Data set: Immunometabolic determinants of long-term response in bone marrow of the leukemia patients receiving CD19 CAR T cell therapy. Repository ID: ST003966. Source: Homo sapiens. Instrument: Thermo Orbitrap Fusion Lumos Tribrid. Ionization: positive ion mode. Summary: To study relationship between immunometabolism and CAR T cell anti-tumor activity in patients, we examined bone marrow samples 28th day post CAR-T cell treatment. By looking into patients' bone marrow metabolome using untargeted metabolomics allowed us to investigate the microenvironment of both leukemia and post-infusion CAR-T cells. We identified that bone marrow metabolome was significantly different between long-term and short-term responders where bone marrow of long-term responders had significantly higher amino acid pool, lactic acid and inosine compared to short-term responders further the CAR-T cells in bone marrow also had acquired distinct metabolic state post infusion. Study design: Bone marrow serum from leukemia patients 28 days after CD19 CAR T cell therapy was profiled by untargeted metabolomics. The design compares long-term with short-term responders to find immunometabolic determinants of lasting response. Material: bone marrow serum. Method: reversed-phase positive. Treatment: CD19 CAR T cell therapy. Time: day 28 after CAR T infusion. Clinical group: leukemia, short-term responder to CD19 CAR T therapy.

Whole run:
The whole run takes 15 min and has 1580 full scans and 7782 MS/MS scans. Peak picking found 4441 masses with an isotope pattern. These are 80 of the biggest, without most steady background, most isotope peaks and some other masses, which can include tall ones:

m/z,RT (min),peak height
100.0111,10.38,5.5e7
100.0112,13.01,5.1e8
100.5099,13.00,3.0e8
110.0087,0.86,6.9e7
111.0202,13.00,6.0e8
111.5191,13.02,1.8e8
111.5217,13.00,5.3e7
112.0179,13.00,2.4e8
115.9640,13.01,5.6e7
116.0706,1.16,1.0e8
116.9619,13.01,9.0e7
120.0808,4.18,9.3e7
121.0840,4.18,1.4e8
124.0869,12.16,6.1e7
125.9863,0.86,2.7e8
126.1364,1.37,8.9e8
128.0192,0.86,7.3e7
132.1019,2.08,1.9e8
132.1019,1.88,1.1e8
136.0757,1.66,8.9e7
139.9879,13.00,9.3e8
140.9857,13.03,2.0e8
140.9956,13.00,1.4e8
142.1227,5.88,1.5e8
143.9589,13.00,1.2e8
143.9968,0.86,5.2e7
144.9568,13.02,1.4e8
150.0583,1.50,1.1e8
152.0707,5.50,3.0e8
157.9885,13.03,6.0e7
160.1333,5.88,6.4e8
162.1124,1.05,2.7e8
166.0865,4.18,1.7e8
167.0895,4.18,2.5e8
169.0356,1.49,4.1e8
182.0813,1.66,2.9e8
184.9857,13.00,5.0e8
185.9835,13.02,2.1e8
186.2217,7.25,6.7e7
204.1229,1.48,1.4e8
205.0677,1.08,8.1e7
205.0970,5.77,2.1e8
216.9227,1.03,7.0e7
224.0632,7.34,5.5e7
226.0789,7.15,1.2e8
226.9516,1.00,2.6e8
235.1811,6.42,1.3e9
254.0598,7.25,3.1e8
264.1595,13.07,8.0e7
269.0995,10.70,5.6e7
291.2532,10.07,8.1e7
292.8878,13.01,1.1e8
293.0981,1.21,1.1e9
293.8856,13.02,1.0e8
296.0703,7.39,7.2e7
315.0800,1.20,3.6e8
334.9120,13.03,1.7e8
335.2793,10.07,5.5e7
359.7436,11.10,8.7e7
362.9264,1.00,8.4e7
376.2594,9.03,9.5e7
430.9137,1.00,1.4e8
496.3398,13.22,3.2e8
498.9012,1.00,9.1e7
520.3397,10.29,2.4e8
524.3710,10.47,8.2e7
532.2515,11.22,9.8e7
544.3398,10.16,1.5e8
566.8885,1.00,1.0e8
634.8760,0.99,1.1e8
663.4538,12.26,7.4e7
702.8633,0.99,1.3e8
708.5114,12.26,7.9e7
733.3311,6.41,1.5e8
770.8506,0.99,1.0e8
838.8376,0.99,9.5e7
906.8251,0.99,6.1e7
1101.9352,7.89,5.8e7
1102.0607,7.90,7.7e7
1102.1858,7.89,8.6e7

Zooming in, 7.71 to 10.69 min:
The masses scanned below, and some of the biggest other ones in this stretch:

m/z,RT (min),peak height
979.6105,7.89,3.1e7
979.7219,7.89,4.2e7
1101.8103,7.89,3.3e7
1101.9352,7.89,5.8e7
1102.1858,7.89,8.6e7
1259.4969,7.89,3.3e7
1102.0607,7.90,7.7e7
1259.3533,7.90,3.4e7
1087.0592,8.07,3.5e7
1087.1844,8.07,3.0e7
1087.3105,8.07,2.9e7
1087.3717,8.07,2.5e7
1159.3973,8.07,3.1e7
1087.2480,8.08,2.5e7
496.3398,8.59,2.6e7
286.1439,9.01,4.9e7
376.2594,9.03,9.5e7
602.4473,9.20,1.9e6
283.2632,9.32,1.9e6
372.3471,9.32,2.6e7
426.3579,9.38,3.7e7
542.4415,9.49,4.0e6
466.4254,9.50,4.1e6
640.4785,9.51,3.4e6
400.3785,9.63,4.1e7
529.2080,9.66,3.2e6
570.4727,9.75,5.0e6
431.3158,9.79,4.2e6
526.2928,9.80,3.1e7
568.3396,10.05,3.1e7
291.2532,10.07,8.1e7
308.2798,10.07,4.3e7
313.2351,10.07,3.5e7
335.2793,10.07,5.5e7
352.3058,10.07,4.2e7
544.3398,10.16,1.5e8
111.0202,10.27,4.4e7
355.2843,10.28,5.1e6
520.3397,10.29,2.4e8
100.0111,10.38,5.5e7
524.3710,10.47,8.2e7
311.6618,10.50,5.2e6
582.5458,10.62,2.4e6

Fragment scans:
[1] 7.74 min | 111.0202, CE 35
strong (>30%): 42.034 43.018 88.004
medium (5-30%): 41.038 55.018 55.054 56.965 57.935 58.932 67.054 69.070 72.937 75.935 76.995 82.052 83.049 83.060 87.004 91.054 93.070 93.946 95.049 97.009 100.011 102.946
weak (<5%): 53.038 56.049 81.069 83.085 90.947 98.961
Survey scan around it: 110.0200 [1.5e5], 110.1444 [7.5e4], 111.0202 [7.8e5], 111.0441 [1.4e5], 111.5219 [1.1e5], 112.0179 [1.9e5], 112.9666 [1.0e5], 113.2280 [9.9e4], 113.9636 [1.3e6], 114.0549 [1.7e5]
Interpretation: Fragments with one fitting formula: 55.018 C3H3O+, 43.018 C2H3O+.

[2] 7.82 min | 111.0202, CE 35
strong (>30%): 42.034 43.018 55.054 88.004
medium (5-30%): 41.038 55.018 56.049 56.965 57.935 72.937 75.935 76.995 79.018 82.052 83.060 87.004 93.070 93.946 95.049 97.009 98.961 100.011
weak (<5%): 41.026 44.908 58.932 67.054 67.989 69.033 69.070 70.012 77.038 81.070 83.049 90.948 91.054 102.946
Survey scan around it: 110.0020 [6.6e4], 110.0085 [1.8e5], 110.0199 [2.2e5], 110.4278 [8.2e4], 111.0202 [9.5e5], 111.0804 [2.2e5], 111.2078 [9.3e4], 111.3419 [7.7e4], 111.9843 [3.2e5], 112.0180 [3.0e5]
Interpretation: Fragments with one fitting formula: 55.018 C3H3O+, 43.018 C2H3O+.

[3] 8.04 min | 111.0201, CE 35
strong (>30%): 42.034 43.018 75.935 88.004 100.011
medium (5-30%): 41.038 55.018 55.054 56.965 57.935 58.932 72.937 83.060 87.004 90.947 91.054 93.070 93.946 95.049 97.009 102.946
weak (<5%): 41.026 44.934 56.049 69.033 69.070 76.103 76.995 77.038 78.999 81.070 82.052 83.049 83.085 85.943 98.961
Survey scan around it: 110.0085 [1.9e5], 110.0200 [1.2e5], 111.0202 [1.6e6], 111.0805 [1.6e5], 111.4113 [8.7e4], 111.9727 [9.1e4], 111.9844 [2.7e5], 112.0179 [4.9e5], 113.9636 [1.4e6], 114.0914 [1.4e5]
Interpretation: Fragments with one fitting formula: 55.018 C3H3O+, 43.018 C2H3O+.

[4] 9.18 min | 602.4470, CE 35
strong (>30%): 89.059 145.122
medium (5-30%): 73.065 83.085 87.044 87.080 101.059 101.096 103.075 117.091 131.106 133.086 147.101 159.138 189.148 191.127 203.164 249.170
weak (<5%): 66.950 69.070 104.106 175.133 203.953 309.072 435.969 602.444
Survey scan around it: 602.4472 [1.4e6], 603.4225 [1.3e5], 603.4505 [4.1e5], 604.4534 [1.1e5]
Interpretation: Ion C29H64NO11+, likely [M+NH4]+ of C29H60O11; structure open. Confidence 0.90.
Peak assignments:
69.070 C5H9+
73.065 C4H9O+
83.085 C6H11+
87.044 C4H7O2+
87.080 C5H11O+
89.059 C4H9O2+
101.059 C5H9O2+
101.096 C6H13O+
103.075 C5H11O2+
117.091 C6H13O2+
131.106 C7H15O2+
133.086 C6H13O3+
145.122 C8H17O2+
147.101 C7H15O3+
159.138 C9H19O2+
175.133 C9H19O3+
189.148 C10H21O3+
191.127 C9H19O4+
203.164 C11H23O3+
602.444 precursor

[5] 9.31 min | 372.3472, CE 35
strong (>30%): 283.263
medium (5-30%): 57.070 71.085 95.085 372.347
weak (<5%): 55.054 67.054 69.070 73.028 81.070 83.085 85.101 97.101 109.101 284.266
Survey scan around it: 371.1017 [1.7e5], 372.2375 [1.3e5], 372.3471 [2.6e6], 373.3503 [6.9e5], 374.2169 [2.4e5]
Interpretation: Likely 2-hexadecanoyloxyethyl-(2-hydroxyethyl)-dimethylazanium, CCCCCCCCCCCCCCCC(=O)OCC[N+](C)(C)CCO or a close isomer (C22H46NO3, [M]+). Confidence 0.77.
Peak assignments:
57.070 C4H9+
71.085 C5H11+
81.070 C6H9+
85.101 C6H13+
95.085 C7H11+
283.263 C18H35O2+ loss of C4H11NO
372.347 precursor

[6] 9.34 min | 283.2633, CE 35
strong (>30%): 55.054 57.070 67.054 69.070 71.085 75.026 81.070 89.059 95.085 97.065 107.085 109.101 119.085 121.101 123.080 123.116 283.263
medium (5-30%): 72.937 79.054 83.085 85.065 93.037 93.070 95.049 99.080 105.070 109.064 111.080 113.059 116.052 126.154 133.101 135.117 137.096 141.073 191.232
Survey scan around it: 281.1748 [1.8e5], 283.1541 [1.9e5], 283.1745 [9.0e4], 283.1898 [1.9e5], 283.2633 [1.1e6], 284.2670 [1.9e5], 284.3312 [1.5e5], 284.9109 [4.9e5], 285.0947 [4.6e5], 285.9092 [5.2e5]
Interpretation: Appears at about the same time as scan 5, which has this ion among its fragments, so it may be a piece broken off in the ion source. Without that clue: The ion is C18H35O2+. Confidence 0.99.
Peak assignments:
55.054 C4H7+
57.070 C4H9+
67.054 C5H7+
69.070 C5H9+
71.085 C5H11+
79.054 C6H7+
81.070 C6H9+
83.085 C6H11+
85.065 C5H9O+
93.070 C7H9+
95.049 C6H7O+
95.085 C7H11+
97.065 C6H9O+
99.080 C6H11O+
105.070 C8H9+
107.085 C8H11+
109.064 C7H9O+
109.101 C8H13+
111.080 C7H11O+
113.059 C6H9O2+
119.085 C9H11+
121.101 C9H13+
123.080 C8H11O+
123.116 C9H15+
133.101 C10H13+
135.117 C10H15+
137.096 C9H13O+
283.263 precursor

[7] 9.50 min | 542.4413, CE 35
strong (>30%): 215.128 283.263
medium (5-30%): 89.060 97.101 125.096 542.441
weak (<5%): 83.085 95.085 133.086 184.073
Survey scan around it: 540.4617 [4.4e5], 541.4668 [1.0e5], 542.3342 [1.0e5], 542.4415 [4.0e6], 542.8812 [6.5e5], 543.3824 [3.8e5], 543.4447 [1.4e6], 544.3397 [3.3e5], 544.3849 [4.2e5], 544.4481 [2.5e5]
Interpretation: Precursor ion composition C31H60NO6+; no structure assigned.
Peak assignments:
97.101 C7H13+
125.096 C8H13O+
215.128 C11H19O4+
283.263 C18H35O2+
542.441 precursor

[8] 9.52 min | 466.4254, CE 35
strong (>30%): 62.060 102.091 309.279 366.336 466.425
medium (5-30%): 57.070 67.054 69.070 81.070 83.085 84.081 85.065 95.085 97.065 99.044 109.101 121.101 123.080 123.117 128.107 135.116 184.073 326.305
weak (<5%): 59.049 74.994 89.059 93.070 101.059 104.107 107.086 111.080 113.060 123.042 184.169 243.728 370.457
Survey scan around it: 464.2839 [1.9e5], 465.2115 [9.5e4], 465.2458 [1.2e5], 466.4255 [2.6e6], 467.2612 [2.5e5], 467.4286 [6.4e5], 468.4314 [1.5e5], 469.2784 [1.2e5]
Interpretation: The ion is C29H56NO3+. Confidence 0.92.
Peak assignments:
57.070 C4H9+
59.049 C3H7O+
62.060 C2H8NO+
67.054 C5H7+
69.070 C5H9+
81.070 C6H9+
83.085 C6H11+
84.081 C5H10N+
85.065 C5H9O+
93.070 C7H9+
95.085 C7H11+
97.065 C6H9O+
99.044 C5H7O2+
102.091 C5H12NO+
107.086 C8H11+
109.101 C8H13+
111.080 C7H11O+
113.060 C6H9O2+
121.101 C9H13+
123.080 C8H11O+
123.117 C9H15+
128.107 C7H14NO+
135.116 C10H15+
309.279 C20H37O2+
326.305 C20H40NO2+
366.336 C23H44NO2+
466.425 precursor

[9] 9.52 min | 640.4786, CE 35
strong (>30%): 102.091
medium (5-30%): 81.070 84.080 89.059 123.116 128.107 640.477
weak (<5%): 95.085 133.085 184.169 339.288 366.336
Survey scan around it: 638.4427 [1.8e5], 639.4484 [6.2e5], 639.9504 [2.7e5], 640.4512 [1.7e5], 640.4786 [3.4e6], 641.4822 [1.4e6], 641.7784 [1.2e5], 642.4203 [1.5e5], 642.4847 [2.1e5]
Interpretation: Precursor ion composition C36H66NO8+; no structure assigned.
Peak assignments:
81.070 C6H9+
84.080 C5H10N+
102.091 C5H12NO+
123.116 C9H15+
128.107 C7H14NO+
640.477 precursor

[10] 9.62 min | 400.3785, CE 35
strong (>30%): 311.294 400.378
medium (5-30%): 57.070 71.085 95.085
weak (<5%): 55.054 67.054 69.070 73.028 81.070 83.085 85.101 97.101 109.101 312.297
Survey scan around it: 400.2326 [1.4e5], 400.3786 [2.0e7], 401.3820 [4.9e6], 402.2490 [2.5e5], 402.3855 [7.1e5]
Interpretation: Ion C24H50NO3+, likely [M]+ of C24H50NO3; structure open. Confidence 0.81.
Peak assignments:
57.070 C4H9+
69.070 C5H9+
71.085 C5H11+
81.070 C6H9+
83.085 C6H11+
85.101 C6H13+
95.085 C7H11+
311.294 C20H39O2+ loss of C4H11NO
400.378 precursor
Ranked candidates for C24H50NO3 [M]+:
2-hydroxyethyl-dimethyl-(2-octadecanoyloxyethyl)azanium, CCCCCCCCCCCCCCCCCC(=O)OCC[N+](C)(C)CCO (49%)
not listed (51%)

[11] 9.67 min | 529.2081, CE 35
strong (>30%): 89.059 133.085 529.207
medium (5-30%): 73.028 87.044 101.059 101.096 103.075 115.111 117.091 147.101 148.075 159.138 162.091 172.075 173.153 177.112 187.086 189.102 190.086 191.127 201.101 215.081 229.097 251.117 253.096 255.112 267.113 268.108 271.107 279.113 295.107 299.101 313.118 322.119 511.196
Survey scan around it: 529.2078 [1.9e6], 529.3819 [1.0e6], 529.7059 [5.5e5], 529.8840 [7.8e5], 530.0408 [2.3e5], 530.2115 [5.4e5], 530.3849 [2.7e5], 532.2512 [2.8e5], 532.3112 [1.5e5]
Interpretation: Formula candidates: C29H29N4O6+ 0.57. Top candidate: [M+H]+ of C29H28N4O6. Under C29H29N4O6+: assigned ions: 511.196 C29H27N4O5+, 313.118 C17H17N2O4+, 299.101 C16H15N2O4+, 295.107 C17H15N2O3+, 279.113 C17H15N2O2+, 271.107 C15H15N2O3+, 268.108 C15H14N3O2+, 267.113 C16H15N2O2+, 255.112 C15H15N2O2+, 253.096 C15H13N2O2+, 251.117 C16H15N2O+, 229.097 C13H13N2O2+, 215.081 C12H11N2O2+, 201.101 C12H13N2O+, 191.127 C9H19O4+, 190.086 C11H12NO2+, 189.102 C11H13N2O+, 187.086 C11H11N2O+, 172.075 C11H10NO+, 162.091 C10H12NO+, 159.138 C9H19O2+, 148.075 C9H10NO+, 147.101 C7H15O3+, 117.091 C6H13O2+, 115.111 C7H15O+, 103.075 C5H11O2+, 101.096 C6H13O+, 101.059 C5H9O2+, 87.044 C4H7O2+, 73.028 C3H5O2+. The spectrum may be mixed.

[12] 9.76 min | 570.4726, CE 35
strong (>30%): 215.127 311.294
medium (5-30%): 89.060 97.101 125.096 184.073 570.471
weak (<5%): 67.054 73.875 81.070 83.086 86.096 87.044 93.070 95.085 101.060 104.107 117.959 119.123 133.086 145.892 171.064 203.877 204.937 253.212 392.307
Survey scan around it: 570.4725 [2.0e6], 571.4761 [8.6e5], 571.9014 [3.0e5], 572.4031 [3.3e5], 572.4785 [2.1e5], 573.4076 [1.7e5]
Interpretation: Tentative composition C33H64NO6+. This spectrum alone may not be enough to confirm it. Confidence 0.74.
Peak assignments:
81.070 C6H9+
97.101 C7H13+
125.096 C8H13O+
215.127 C11H19O4+
311.294 C20H39O2+
570.471 precursor
Ranked candidates for C33H60O6 [M+NH4]+:
tris(2-ethylhexyl) cyclohexane-1,2,4-tricarboxylate, CCCCC(CC)COC(=O)C1CCC(C(=O)OCC(CC)CCCC)C(C(=O)OCC(CC)CCCC)C1 (12%)
tris(2-ethylhexyl) cyclohexane-1,2,3-tricarboxylate, CCCCC(CC)COC(=O)C1CCCC(C(=O)OCC(CC)CCCC)C1C(=O)OCC(CC)CCCC (3%)
tris(2-ethylhexyl) cyclohexane-1,3,5-tricarboxylate, CCCCC(CC)COC(=O)C1CC(C(=O)OCC(CC)CCCC)CC(C(=O)OCC(CC)CCCC)C1 (3%)
tris(6-methylheptyl) cyclohexane-1,2,4-tricarboxylate, CC(C)CCCCCOC(=O)C1CCC(C(=O)OCCCCCC(C)C)C(C(=O)OCCCCCC(C)C)C1 (3%)
trioctyl cyclohexane-1,2,4-tricarboxylate, CCCCCCCCOC(=O)C1CCC(C(=O)OCCCCCCCC)C(C(=O)OCCCCCCCC)C1 (3%)
not listed (76%)

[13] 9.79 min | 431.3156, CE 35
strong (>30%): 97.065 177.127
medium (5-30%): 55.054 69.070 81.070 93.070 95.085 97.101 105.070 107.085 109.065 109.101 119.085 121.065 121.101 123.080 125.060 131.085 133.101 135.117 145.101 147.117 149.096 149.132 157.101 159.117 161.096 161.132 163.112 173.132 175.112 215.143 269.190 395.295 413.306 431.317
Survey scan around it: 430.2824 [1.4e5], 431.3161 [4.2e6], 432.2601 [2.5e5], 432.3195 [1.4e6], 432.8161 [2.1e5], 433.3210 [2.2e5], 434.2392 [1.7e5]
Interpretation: [M+H]+ of C27H42O4: CC(CCCC(C)C1CCC2C3C(O)CC4=CC(=O)CCC4(C)C3CCC12C)C(=O)O. Confidence 0.95.
Peak assignments:
55.054 C4H7+
69.070 C5H9+
81.070 C6H9+
93.070 C7H9+
95.085 C7H11+
97.065 C6H9O+
97.101 C7H13+
105.070 C8H9+
107.085 C8H11+
109.065 C7H9O+
109.101 C8H13+
119.085 C9H11+
121.065 C8H9O+
121.101 C9H13+
123.080 C8H11O+
125.060 C7H9O2+
131.085 C10H11+
133.101 C10H13+
135.117 C10H15+
145.101 C11H13+
147.117 C11H15+
149.096 C10H13O+
149.132 C11H17+
157.101 C12H13+
159.117 C12H15+
161.096 C11H13O+
161.132 C12H17+
163.112 C11H15O+
173.132 C13H17+
175.112 C12H15O+
177.127 C12H17O+
215.143 C15H19O+
269.190 C19H25O+
431.317 precursor
Ranked candidates for C27H42O4 [M+H]+:
CC(CCCC(C)C1CCC2C3C(O)CC4=CC(=O)CCC4(C)C3CCC12C)C(=O)O (95%)
not listed (5%)

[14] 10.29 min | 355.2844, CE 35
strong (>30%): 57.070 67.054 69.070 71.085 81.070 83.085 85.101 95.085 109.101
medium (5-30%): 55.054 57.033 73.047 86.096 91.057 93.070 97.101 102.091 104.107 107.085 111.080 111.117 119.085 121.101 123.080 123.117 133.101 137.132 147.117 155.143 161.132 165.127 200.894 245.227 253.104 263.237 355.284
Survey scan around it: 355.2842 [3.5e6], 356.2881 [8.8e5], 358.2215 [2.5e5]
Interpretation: The ion is C21H39O4+. Confidence 1.00.
Peak assignments:
55.054 C4H7+
57.033 C3H5O+
57.070 C4H9+
67.054 C5H7+
69.070 C5H9+
71.085 C5H11+
81.070 C6H9+
83.085 C6H11+
85.101 C6H13+
93.070 C7H9+
95.085 C7H11+
97.101 C7H13+
107.085 C8H11+
109.101 C8H13+
111.080 C7H11O+
111.117 C8H15+
119.085 C9H11+
121.101 C9H13+
123.080 C8H11O+
123.117 C9H15+
133.101 C10H13+
137.132 C10H17+
147.117 C11H15+
155.143 C10H19O+
161.132 C12H17+
165.127 C11H17O+
245.227 C18H29+
263.237 C18H31O+ loss of C3H8O3
355.284 precursor

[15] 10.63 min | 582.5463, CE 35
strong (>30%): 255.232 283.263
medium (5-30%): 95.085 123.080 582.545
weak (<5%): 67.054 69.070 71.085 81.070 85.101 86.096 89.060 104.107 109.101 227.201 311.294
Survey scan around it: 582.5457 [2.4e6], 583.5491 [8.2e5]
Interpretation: Tentative composition C36H72NO4+. Confidence 0.82.
Peak assignments:
71.085 C5H11+
95.085 C7H11+
109.101 C8H13+
123.080 C8H11O+
255.232 C16H31O2+
283.263 C18H35O2+
582.545 precursor

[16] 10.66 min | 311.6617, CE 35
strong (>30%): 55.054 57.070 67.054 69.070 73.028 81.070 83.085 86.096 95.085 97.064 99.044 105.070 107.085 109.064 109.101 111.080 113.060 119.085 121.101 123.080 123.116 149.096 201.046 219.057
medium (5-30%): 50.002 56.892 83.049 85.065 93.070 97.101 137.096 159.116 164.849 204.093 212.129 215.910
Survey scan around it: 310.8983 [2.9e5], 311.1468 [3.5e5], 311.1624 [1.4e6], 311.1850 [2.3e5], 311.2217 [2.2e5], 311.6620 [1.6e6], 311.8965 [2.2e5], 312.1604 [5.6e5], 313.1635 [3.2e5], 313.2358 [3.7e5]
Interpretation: Reads as multiply charged ion. This ion alone may not settle the call. Confidence 0.90. The spectrum may be mixed.

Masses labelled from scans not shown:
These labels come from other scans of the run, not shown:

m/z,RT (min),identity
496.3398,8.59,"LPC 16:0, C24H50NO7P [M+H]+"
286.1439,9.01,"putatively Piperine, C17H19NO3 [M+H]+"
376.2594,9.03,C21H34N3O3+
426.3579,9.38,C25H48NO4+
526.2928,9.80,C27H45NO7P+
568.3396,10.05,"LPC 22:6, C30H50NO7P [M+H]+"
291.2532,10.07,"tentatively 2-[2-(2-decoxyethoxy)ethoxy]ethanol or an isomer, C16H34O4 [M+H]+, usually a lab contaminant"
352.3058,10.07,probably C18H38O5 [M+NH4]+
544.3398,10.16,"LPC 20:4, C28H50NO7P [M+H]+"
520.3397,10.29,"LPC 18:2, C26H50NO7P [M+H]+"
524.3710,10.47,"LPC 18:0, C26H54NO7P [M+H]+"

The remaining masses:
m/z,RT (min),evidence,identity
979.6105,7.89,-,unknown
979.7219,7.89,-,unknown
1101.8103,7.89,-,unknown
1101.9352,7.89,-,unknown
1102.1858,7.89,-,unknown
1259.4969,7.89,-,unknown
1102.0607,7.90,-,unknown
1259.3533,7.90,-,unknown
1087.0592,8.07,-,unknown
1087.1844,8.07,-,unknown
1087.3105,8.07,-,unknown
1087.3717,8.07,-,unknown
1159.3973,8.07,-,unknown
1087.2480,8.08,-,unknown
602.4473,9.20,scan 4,probably C29H60O11 [M+NH4]+
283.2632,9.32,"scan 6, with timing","C18H35O2+, probably an in-source fragment of the molecule that gives 372.3471 (C22H46NO3)"
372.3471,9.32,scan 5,"likely 2-hexadecanoyloxyethyl-(2-hydroxyethyl)-dimethylazanium or an isomer, C22H46NO3 [M]+"
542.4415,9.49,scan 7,C31H60NO6+
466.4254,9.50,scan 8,C29H56NO3+
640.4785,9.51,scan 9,C36H66NO8+
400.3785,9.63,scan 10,probably C24H50NO3 [M]+
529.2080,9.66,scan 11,unknown
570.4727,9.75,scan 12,tentatively C33H64NO6+
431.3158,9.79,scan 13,"CC(CCCC(C)C1CCC2C3C(O)CC4=CC(=O)CCC4(C)C3CCC12C)C(=O)O, C27H42O4 [M+H]+"
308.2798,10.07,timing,"probably [M+NH4]+ of the molecule that gives 291.2532 (tentatively 2-[2-(2-decoxyethoxy)ethoxy]ethanol or an isomer), usually a lab contaminant"
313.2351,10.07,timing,"probably [M+Na]+ of the molecule that gives 291.2532 (tentatively 2-[2-(2-decoxyethoxy)ethoxy]ethanol or an isomer), usually a lab contaminant"
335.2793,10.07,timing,probably [M+H]+ of the molecule that gives 352.3058 (C18H38O5)
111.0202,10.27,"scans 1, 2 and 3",unknown
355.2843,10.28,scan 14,C21H39O4+
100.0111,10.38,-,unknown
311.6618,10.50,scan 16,probably a multiply charged ion
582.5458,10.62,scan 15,tentatively C36H72NO4+

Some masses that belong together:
- At 9.32 min, 2 masses probably come from one molecule, likely 2-hexadecanoyloxyethyl-(2-hydroxyethyl)-dimethylazanium or an isomer (C22H46NO3): 372.3471 [M]+ and 283.2632 fragment.
- At 10.07 min, 3 masses probably come from one molecule, tentatively 2-[2-(2-decoxyethoxy)ethoxy]ethanol or an isomer (C16H34O4), usually a lab contaminant: 291.2532 [M+H]+, 313.2351 [M+Na]+ and 308.2798 [M+NH4]+.
- At 10.07 min, 2 masses probably come from one molecule, C18H38O5: 352.3058 [M+NH4]+ and 335.2793 [M+H]+.